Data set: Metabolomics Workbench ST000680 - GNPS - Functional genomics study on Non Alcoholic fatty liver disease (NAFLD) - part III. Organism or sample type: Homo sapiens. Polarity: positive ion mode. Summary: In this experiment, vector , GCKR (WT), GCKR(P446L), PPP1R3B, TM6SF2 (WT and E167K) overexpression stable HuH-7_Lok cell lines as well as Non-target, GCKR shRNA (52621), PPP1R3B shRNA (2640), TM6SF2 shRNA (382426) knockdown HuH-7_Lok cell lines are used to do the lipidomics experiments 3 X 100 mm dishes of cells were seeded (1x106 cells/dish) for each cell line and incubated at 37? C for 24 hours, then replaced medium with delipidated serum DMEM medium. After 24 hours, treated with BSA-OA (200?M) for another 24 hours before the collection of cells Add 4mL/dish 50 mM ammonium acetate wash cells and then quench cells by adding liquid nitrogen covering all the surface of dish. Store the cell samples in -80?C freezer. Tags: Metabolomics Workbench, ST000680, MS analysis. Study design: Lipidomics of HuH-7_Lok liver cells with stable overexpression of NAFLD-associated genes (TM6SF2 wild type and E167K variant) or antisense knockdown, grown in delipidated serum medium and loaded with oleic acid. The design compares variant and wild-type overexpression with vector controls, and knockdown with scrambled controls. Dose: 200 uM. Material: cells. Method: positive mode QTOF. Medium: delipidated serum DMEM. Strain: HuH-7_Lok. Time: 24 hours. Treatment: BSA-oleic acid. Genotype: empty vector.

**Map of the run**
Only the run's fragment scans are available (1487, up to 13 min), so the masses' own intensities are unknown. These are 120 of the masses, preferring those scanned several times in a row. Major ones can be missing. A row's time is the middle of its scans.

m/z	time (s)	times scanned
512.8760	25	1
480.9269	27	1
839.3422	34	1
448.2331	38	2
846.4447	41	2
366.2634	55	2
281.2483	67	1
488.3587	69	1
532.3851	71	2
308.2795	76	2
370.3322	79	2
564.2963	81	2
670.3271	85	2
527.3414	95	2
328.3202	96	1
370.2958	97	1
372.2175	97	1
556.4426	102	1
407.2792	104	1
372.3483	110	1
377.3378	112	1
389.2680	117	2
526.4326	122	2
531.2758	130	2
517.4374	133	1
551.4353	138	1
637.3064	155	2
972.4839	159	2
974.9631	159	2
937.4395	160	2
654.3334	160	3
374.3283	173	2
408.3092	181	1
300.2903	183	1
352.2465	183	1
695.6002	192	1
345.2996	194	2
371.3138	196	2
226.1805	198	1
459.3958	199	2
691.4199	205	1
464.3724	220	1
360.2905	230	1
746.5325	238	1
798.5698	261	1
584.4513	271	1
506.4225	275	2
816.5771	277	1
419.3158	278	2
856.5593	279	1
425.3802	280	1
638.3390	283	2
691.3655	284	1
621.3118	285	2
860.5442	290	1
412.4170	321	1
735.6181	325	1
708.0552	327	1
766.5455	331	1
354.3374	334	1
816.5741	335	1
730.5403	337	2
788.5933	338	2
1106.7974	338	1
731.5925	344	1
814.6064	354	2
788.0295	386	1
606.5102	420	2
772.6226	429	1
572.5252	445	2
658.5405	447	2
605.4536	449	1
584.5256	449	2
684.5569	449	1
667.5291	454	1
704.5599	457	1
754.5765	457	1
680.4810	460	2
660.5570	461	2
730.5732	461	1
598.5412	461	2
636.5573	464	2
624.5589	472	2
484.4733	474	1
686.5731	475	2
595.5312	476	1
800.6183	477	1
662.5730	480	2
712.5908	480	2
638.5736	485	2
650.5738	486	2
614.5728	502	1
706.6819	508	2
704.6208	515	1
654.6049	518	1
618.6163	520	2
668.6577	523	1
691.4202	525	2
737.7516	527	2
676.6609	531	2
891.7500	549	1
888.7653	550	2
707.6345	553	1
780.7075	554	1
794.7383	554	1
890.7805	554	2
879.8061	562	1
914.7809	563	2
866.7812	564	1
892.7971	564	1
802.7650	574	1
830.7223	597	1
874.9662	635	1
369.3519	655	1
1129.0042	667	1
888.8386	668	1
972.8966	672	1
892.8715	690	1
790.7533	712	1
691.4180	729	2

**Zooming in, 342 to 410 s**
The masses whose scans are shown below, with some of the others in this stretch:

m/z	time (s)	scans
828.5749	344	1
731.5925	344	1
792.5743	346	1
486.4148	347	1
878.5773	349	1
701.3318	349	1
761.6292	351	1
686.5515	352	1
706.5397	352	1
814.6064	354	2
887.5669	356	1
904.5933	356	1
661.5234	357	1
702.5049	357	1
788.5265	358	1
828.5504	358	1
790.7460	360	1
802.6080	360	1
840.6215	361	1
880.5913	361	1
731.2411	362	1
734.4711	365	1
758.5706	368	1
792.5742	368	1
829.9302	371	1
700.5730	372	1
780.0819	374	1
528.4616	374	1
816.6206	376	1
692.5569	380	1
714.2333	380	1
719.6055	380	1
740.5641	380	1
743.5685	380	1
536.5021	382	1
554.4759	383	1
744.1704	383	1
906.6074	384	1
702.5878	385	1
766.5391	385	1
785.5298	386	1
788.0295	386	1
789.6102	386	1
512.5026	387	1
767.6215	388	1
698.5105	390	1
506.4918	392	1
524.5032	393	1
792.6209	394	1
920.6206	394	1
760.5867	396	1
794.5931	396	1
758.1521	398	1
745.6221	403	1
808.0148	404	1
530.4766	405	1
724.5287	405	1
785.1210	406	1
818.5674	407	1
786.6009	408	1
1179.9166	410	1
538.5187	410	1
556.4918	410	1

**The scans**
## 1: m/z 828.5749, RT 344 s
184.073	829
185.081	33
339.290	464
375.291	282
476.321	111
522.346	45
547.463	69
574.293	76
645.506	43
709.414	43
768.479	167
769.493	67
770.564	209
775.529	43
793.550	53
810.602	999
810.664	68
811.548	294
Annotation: Best ion formula, uncertain: C45H83NO10P+. (p = 0.61).
Peak formulas, by exact mass: 184.073: C5H15NO4P+; 339.290: C21H39O3+; 375.291: C24H39O3+; 645.506: C40H69O6+; 770.564: C43H81NO8P+ loss of C2H2O2; 775.529: C45H76O8P+ loss of 2 H2O + NH3; 811.548: C45H80O10P+ loss of NH3

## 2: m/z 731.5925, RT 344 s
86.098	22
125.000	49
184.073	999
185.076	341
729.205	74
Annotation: Tentatively the lipid SM 36:2;O2 (C41H81N2O6P, [M+H]+). The selected precursor is its M+2 isotope peak. (p = 0.52)

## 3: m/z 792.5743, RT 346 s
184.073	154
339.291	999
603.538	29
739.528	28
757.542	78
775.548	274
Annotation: Likely formula C42H79O10P ([M+NH4]+, ion C42H83NO10P+). (p = 0.97). Likely class: Glycerophospholipids.
Peak formulas, by exact mass: 184.073: C5H15NO4P+; 339.291: C21H39O3+; 775.548: C42H80O10P+ loss of NH3

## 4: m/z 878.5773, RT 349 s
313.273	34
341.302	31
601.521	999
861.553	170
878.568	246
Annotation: Composition C45H85NO13P+; not identified further. (p = 1.00).
Peak formulas, by exact mass: 861.553: C45H82O13P+ loss of NH3; 878.568: precursor

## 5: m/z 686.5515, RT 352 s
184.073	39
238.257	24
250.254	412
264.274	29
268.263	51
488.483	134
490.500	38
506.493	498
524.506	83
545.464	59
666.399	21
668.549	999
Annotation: Tentatively the lipid HexCer 33:1;O2 (C39H75NO8, [M+H]+). (p = 0.57).
Peak formulas, by exact mass: 250.254: C17H32N+; 268.263: C17H34NO+; 488.483: C33H62NO+; 506.493: C33H64NO2+; 524.506: C33H66NO3+; 668.549: C39H74NO7+ loss of H2O

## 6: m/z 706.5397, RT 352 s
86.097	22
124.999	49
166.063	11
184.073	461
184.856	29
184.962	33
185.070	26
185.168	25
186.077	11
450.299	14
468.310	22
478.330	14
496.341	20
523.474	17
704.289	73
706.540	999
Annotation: Fragments are those of a phosphatidylcholine. Mass fits PC 30:0, C38H76NO8P, as [M+H]+.
Peak formulas, by exact mass: 86.097: C5H12N+; 124.999: C2H6O4P+; 184.073: C5H15NO4P+; 468.310: C22H47NO7P+; 496.341: C24H51NO7P+; 706.540: precursor

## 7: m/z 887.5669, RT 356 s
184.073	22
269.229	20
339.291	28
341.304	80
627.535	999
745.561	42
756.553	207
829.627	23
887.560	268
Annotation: Tentatively the lipid PI 38:4 (C47H83O13P, [M+H]+). (p = 0.58).
Peak formulas, by exact mass: 341.304: C21H41O3+; 627.535: C41H71O4+; 887.560: precursor

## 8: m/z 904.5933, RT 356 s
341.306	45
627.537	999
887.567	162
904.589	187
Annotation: Comes out with scan 7, and the two masses fit one molecule, C47H83O13P, as [M+H]+ there and [M+NH4]+ here. That would make the ion C47H87NO13P+.
Peak formulas, by exact mass: 341.306: C21H41O3+; 627.537: C41H71O4+; 887.567: C47H84O13P+ loss of NH3; 904.589: precursor

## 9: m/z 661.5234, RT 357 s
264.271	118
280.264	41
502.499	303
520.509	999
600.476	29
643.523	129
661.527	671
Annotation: Probably PE-Cer 34:1;O2, C36H73N2O6P, as [M+H]+. (p = 0.73).
Peak formulas, by exact mass: 280.264: C18H34NO+; 502.499: C34H64NO+; 520.509: C34H66NO2+; 661.527: precursor

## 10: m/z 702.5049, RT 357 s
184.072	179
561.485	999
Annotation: Best ion formula, uncertain: C38H73NO8P+. A better scan would help confirm this. (p = 0.76).
Peak formulas, by exact mass: 184.072: C5H15NO4P+; 561.485: C36H65O4+

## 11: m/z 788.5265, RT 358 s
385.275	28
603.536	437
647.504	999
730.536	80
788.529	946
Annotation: [M+H]+ of PE 40:8, C45H74NO8P (rule-based lipid annotation). Only the total of carbons and double bonds is known.
Peak formulas, by exact mass: 603.536: C39H71O4+; 647.504: C43H67O4+; 788.529: precursor

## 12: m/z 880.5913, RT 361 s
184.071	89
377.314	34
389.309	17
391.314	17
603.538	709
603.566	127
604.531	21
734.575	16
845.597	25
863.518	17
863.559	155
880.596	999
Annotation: Composition C45H87NO13P+; not identified further. (p = 1.00).
Peak formulas, by exact mass: 863.559: C45H84O13P+ loss of NH3; 880.596: precursor

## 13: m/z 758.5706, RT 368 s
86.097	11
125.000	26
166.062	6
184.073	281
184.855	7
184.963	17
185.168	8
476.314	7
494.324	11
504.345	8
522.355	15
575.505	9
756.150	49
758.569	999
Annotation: [M+H]+ of PC 34:2, C42H80NO8P (rule-based lipid annotation). Only the total of carbons and double bonds is known.
Peak formulas, by exact mass: 125.000: C2H6O4P+; 184.073: C5H15NO4P+; 522.355: C26H53NO7P+; 758.569: precursor

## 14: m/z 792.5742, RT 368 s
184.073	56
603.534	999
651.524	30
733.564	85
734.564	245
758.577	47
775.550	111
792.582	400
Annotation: Composition C42H83NO10P+; not identified further. (p = 0.97).
Peak formulas, by exact mass: 184.073: C5H15NO4P+; 603.534: C39H71O4+; 734.564: C40H81NO8P+ loss of C2H2O2; 775.550: C42H80O10P+ loss of NH3; 792.582: precursor

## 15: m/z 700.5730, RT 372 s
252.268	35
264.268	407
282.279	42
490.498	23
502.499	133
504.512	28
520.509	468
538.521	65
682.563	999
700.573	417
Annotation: hexosylceramide; HexCer 18:1;O2/16:0; C40H77NO8; [M+H]+.
Peak formulas, by exact mass: 264.268: C18H34N+; 282.279: C18H36NO+; 502.499: C34H64NO+; 520.509: C34H66NO2+; 538.521: C34H68NO3+; 682.563: C40H76NO7+ loss of H2O; 700.573: precursor

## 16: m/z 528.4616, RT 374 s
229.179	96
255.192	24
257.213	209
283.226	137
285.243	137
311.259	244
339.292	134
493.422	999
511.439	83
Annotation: Composition C31H62NO5+; not identified further. (p = 1.00). Likely class: Glycerolipids.
Peak formulas, by exact mass: 229.179: C13H25O3+; 257.213: C18H27N+•; 283.226: C17H31O3+; 285.243: C17H33O3+; 311.259: C19H35O3+; 493.422: C31H57O4+ loss of H2O + NH3

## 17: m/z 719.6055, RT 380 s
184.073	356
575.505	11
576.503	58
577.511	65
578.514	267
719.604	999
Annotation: Level 3: SM 35:0;O2 | C40H83N2O6P | [M+H]+.
Peak formulas, by exact mass: 184.073: C5H15NO4P+; 719.604: precursor

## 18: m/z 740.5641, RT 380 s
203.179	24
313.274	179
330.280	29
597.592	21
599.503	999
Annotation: Tentative formulas, best first: C42H78NO9+ 0.19; C49H74NO4+ 0.10. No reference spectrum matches.

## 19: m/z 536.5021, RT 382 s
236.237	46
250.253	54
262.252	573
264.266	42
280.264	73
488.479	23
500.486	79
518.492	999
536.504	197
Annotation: Likely formula C34H65NO3 ([M+H]+, ion C34H66NO3+). (p = 1.00). Likely class: Sphingolipids.
Peak formulas, by exact mass: 236.237: C16H30N+; 250.253: C17H32N+; 262.252: C18H32N+; 280.264: C18H34NO+; 518.492: C34H64NO2+ loss of H2O; 536.504: precursor

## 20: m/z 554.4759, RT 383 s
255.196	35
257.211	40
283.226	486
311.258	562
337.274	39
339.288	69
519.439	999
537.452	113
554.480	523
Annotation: Lipid: DG 14:1_16:1 (C33H60O5, [M+NH4]+).
Peak formulas, by exact mass: 257.211: C15H29O3+; 283.226: C17H31O3+; 311.258: C19H35O3+; 339.288: C21H39O3+; 519.439: C33H59O4+ loss of H2O + NH3; 537.452: C33H61O5+ loss of NH3; 554.480: precursor

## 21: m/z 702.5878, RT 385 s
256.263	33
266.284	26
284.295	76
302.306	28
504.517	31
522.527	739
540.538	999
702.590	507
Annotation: C40H79NO8, [M+H]+: HexCer 34:0;O2 or an isomer (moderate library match).
Peak formulas, by exact mass: 256.263: C16H34NO+; 266.284: C18H36N+; 284.295: C18H38NO+; 522.527: C34H68NO2+; 540.538: C34H70NO3+; 702.590: precursor

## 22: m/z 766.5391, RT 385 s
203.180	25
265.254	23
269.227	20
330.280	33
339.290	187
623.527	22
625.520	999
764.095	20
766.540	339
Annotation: Lipid: PE 38:5 (C43H76NO8P, [M+H]+).
Peak formulas, by exact mass: 339.290: C21H39O3+; 625.520: C41H69O4+; 766.540: precursor

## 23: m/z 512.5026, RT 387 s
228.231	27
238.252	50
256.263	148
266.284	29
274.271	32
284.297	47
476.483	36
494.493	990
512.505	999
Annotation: Lipid Cer 32:0;O2 (C32H65NO3, [M+H]+); chains and positions are not fixed. (p = 0.97).
Peak formulas, by exact mass: 238.252: C16H32N+; 256.263: C16H34NO+; 494.493: C32H64NO2+ loss of H2O; 512.505: precursor

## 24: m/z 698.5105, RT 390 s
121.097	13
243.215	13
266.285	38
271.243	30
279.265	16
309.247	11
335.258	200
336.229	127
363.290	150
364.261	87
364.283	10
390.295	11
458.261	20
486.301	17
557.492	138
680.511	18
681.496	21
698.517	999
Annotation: Likely formula C39H72NO7P ([M+H]+, ion C39H73NO7P+). (p = 0.94).
Peak formulas, by exact mass: 266.285: C18H36N+; 271.243: C20H31+; 335.258: C21H35O3+; 336.229: C16H35NO4P+; 363.290: C23H39O3+; 364.283: C22H38NO3+; 486.301: C25H45NO6P+; 557.492: C37H65O3+; 698.517: precursor

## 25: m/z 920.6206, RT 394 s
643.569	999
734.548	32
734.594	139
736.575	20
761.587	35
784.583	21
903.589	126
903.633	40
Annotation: The ion is best explained as C48H91NO13P+.
Peak formulas, by exact mass: 734.594: C44H80NO7+

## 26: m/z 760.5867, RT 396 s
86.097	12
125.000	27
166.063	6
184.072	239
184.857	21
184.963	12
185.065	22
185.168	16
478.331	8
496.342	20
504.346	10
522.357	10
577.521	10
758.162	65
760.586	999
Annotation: phosphatidylcholine; PC 34:1; C42H82NO8P; [M+H]+. Only the total of carbons and double bonds is known.
Peak formulas, by exact mass: 86.097: C5H12N+; 125.000: C2H6O4P+; 184.072: C5H15NO4P+; 496.342: C24H51NO7P+; 504.346: C26H51NO6P+; 522.357: C26H53NO7P+; 577.521: C37H69O4+; 760.586: precursor

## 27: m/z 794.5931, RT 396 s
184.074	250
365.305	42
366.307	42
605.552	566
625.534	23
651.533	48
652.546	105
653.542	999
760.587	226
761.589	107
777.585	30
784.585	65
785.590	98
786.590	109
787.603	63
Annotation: The ion is best explained as C42H85NO10P+.
Peak formulas, by exact mass: 184.074: C5H15NO4P+; 365.305: C23H41O3+; 605.552: C39H73O4+; 651.533: C36H76O7P+; 652.546: C39H75NO4P+

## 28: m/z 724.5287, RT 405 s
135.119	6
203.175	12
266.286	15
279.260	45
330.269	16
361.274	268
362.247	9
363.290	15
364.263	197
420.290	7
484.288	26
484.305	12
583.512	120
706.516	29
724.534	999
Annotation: Tentative: PE O-36:5 (C41H74NO7P, [M+H]+). Sum composition; the individual chains are not resolved.
Peak formulas, by exact mass: 361.274: C23H37O3+; 420.290: C21H43NO5P+; 706.516: C41H73NO6P+ loss of H2O; 724.534: precursor

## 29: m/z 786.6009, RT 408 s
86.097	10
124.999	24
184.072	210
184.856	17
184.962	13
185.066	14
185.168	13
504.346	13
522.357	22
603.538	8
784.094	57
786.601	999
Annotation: Fragments are those of a phosphatidylcholine. Mass fits PC 36:2, C44H84NO8P, as [M+H]+. Only the total of carbons and double bonds is known.
Peak formulas, by exact mass: 86.097: C5H12N+; 124.999: C2H6O4P+; 184.072: C5H15NO4P+; 504.346: C26H51NO6P+; 522.357: C26H53NO7P+; 786.601: precursor

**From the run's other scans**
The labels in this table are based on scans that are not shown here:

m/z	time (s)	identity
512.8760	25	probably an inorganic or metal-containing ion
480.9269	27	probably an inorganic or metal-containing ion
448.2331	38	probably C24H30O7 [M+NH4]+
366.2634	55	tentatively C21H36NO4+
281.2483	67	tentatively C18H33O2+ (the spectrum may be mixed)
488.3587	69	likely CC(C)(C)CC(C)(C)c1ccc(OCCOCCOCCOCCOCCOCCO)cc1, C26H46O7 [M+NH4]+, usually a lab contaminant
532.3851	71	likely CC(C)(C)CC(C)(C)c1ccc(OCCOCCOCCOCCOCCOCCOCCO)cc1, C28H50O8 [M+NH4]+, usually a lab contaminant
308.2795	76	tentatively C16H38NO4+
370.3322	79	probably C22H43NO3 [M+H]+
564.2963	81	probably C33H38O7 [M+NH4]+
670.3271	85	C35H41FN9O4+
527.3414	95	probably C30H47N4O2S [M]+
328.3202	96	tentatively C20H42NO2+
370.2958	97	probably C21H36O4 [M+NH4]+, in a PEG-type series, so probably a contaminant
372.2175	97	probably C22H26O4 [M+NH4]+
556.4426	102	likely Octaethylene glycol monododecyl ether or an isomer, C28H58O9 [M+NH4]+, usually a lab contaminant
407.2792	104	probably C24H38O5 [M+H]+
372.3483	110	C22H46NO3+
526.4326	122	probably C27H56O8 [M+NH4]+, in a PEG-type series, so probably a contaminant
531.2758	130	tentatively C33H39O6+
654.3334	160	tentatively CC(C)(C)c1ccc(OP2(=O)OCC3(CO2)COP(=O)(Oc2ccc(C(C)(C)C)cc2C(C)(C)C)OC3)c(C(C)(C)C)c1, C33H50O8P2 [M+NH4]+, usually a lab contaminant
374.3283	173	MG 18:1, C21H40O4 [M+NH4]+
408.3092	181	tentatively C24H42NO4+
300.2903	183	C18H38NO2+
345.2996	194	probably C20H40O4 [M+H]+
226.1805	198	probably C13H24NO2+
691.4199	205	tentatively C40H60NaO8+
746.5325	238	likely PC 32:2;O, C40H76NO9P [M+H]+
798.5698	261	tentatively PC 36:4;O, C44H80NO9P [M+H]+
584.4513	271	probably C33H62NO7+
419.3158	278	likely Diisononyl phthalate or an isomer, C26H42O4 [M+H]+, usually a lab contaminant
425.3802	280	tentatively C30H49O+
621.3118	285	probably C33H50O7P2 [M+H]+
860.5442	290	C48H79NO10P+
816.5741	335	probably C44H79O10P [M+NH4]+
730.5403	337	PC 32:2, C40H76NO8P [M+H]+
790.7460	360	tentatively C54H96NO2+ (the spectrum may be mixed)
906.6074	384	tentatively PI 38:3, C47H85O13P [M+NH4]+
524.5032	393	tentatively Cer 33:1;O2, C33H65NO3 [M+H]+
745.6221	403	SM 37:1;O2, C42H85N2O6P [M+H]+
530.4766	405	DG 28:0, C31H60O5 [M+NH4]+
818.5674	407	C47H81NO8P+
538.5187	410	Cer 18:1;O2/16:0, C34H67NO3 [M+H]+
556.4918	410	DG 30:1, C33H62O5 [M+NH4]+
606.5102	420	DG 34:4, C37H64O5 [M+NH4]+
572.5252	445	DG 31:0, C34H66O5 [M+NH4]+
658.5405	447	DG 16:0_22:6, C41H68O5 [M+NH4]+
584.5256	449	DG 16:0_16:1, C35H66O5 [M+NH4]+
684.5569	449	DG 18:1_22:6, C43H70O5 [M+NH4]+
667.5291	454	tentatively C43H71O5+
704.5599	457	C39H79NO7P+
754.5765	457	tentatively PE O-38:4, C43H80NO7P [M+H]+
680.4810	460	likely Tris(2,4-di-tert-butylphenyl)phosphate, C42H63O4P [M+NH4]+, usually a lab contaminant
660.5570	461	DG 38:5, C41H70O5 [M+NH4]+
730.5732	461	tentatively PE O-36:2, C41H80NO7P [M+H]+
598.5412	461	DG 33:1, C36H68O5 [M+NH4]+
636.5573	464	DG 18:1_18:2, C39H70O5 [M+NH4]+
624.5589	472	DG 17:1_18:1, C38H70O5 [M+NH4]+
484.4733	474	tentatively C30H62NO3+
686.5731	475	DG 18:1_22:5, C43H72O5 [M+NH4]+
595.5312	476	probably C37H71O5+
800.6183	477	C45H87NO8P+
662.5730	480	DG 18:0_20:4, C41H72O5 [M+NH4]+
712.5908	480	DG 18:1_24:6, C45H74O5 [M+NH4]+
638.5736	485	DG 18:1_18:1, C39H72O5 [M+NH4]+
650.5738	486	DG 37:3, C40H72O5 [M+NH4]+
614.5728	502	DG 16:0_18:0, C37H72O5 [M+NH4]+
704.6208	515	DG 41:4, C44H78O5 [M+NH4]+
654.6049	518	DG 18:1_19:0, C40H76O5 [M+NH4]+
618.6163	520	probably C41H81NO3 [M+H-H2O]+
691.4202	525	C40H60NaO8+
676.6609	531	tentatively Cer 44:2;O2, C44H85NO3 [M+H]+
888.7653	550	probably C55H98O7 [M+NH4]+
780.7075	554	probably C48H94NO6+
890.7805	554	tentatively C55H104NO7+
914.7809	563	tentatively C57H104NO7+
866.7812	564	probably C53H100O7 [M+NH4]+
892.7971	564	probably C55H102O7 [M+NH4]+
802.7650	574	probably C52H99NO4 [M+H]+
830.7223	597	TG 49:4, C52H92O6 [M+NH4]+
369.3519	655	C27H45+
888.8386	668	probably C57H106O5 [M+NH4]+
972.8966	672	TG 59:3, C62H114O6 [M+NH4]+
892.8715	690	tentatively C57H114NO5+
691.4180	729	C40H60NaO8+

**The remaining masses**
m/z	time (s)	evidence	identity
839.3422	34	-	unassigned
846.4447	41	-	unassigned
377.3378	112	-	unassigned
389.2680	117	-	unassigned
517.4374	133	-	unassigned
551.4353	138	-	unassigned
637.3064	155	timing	probably [M+H]+ of the molecule that gives 654.3334 (C33H50O8P2), usually a lab contaminant
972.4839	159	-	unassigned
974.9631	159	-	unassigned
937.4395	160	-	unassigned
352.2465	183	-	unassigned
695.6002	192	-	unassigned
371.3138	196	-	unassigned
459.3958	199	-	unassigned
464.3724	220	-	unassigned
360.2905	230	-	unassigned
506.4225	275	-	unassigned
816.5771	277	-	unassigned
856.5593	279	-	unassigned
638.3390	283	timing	probably [M+NH4]+ of the molecule that gives 621.3118 (C33H50O7P2)
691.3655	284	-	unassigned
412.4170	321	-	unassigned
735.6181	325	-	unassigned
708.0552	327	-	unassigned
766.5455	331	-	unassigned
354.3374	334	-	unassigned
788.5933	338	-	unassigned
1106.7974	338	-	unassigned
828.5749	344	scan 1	tentatively C45H83NO10P+
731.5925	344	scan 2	perhaps an isotope peak of C41H82N2O6P+
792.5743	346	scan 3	probably C42H79O10P [M+NH4]+
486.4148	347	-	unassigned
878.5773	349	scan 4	C45H85NO13P+
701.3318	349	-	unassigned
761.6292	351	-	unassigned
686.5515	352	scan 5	tentatively HexCer 33:1;O2, C39H75NO8 [M+H]+
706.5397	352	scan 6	PC 30:0, C38H76NO8P [M+H]+
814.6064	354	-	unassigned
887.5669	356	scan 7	tentatively PI 38:4, C47H83O13P [M+H]+
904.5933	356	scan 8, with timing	probably [M+NH4]+ of the molecule that gives 887.5669 (tentatively PI 38:4)
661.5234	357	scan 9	likely PE-Cer 34:1;O2, C36H73N2O6P [M+H]+
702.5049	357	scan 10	tentatively C38H73NO8P+
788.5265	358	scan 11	PE 40:8, C45H74NO8P [M+H]+
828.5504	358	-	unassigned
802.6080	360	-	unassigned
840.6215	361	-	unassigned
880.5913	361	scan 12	C45H87NO13P+
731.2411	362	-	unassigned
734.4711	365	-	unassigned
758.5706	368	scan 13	PC 34:2, C42H80NO8P [M+H]+
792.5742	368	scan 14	C42H83NO10P+
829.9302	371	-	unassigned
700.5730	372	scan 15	HexCer 18:1;O2/16:0, C40H77NO8 [M+H]+
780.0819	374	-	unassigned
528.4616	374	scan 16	C31H62NO5+
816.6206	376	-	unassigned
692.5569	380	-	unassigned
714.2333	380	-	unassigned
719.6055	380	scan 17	SM 35:0;O2, C40H83N2O6P [M+H]+
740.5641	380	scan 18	unassigned
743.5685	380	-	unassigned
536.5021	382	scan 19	probably C34H65NO3 [M+H]+
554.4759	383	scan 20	DG 14:1_16:1, C33H60O5 [M+NH4]+
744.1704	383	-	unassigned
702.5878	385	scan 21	tentatively HexCer 34:0;O2 or an isomer, C40H79NO8 [M+H]+
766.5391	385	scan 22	PE 38:5, C43H76NO8P [M+H]+
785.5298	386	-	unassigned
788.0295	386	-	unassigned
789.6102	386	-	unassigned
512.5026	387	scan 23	Cer 32:0;O2, C32H65NO3 [M+H]+
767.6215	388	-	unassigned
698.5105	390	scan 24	probably C39H72NO7P [M+H]+
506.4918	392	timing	probably [M+H-H2O]+ of the molecule that gives 524.5032 (tentatively Cer 33:1;O2)
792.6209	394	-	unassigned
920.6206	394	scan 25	C48H91NO13P+
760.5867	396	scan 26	PC 34:1, C42H82NO8P [M+H]+
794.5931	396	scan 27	C42H85NO10P+
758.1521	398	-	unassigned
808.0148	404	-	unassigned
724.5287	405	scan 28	tentatively PE O-36:5 or an isomer, C41H74NO7P [M+H]+
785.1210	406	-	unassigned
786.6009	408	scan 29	PC 36:2, C44H84NO8P [M+H]+
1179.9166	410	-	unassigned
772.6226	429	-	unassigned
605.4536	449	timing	probably [M+K]+ of the molecule that gives 584.5256 (DG 16:0_16:1)
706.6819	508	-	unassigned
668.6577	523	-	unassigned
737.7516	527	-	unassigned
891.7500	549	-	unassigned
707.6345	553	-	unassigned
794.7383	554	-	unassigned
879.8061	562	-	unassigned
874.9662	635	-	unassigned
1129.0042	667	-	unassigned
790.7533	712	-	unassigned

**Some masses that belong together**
- At 160 s, 2 masses probably come from one molecule, tentatively CC(C)(C)c1ccc(OP2(=O)OCC3(CO2)COP(=O)(Oc2ccc(C(C)(C)C)cc2C(C)(C)C)OC3)c(C(C)(C)C)c1 (C33H50O8P2), usually a lab contaminant: 654.3334 [M+NH4]+ and 637.3064 [M+H]+.
- At 285 s, 2 masses probably come from one molecule, C33H50O7P2: 621.3118 [M+H]+ and 638.3390 [M+NH4]+.
- At 356 s, 2 masses probably come from one molecule, tentatively PI 38:4 (C47H83O13P): 887.5669 [M+H]+ and 904.5933 [M+NH4]+.
- At 393 s, 2 masses probably come from one molecule, tentatively Cer 33:1;O2 (C33H65NO3): 524.5032 [M+H]+ and 506.4918 [M+H-H2O]+.
- At 449 s, 2 masses probably come from one molecule, DG 16:0_16:1 (C35H66O5): 584.5256 [M+NH4]+ and 605.4536 [M+K]+.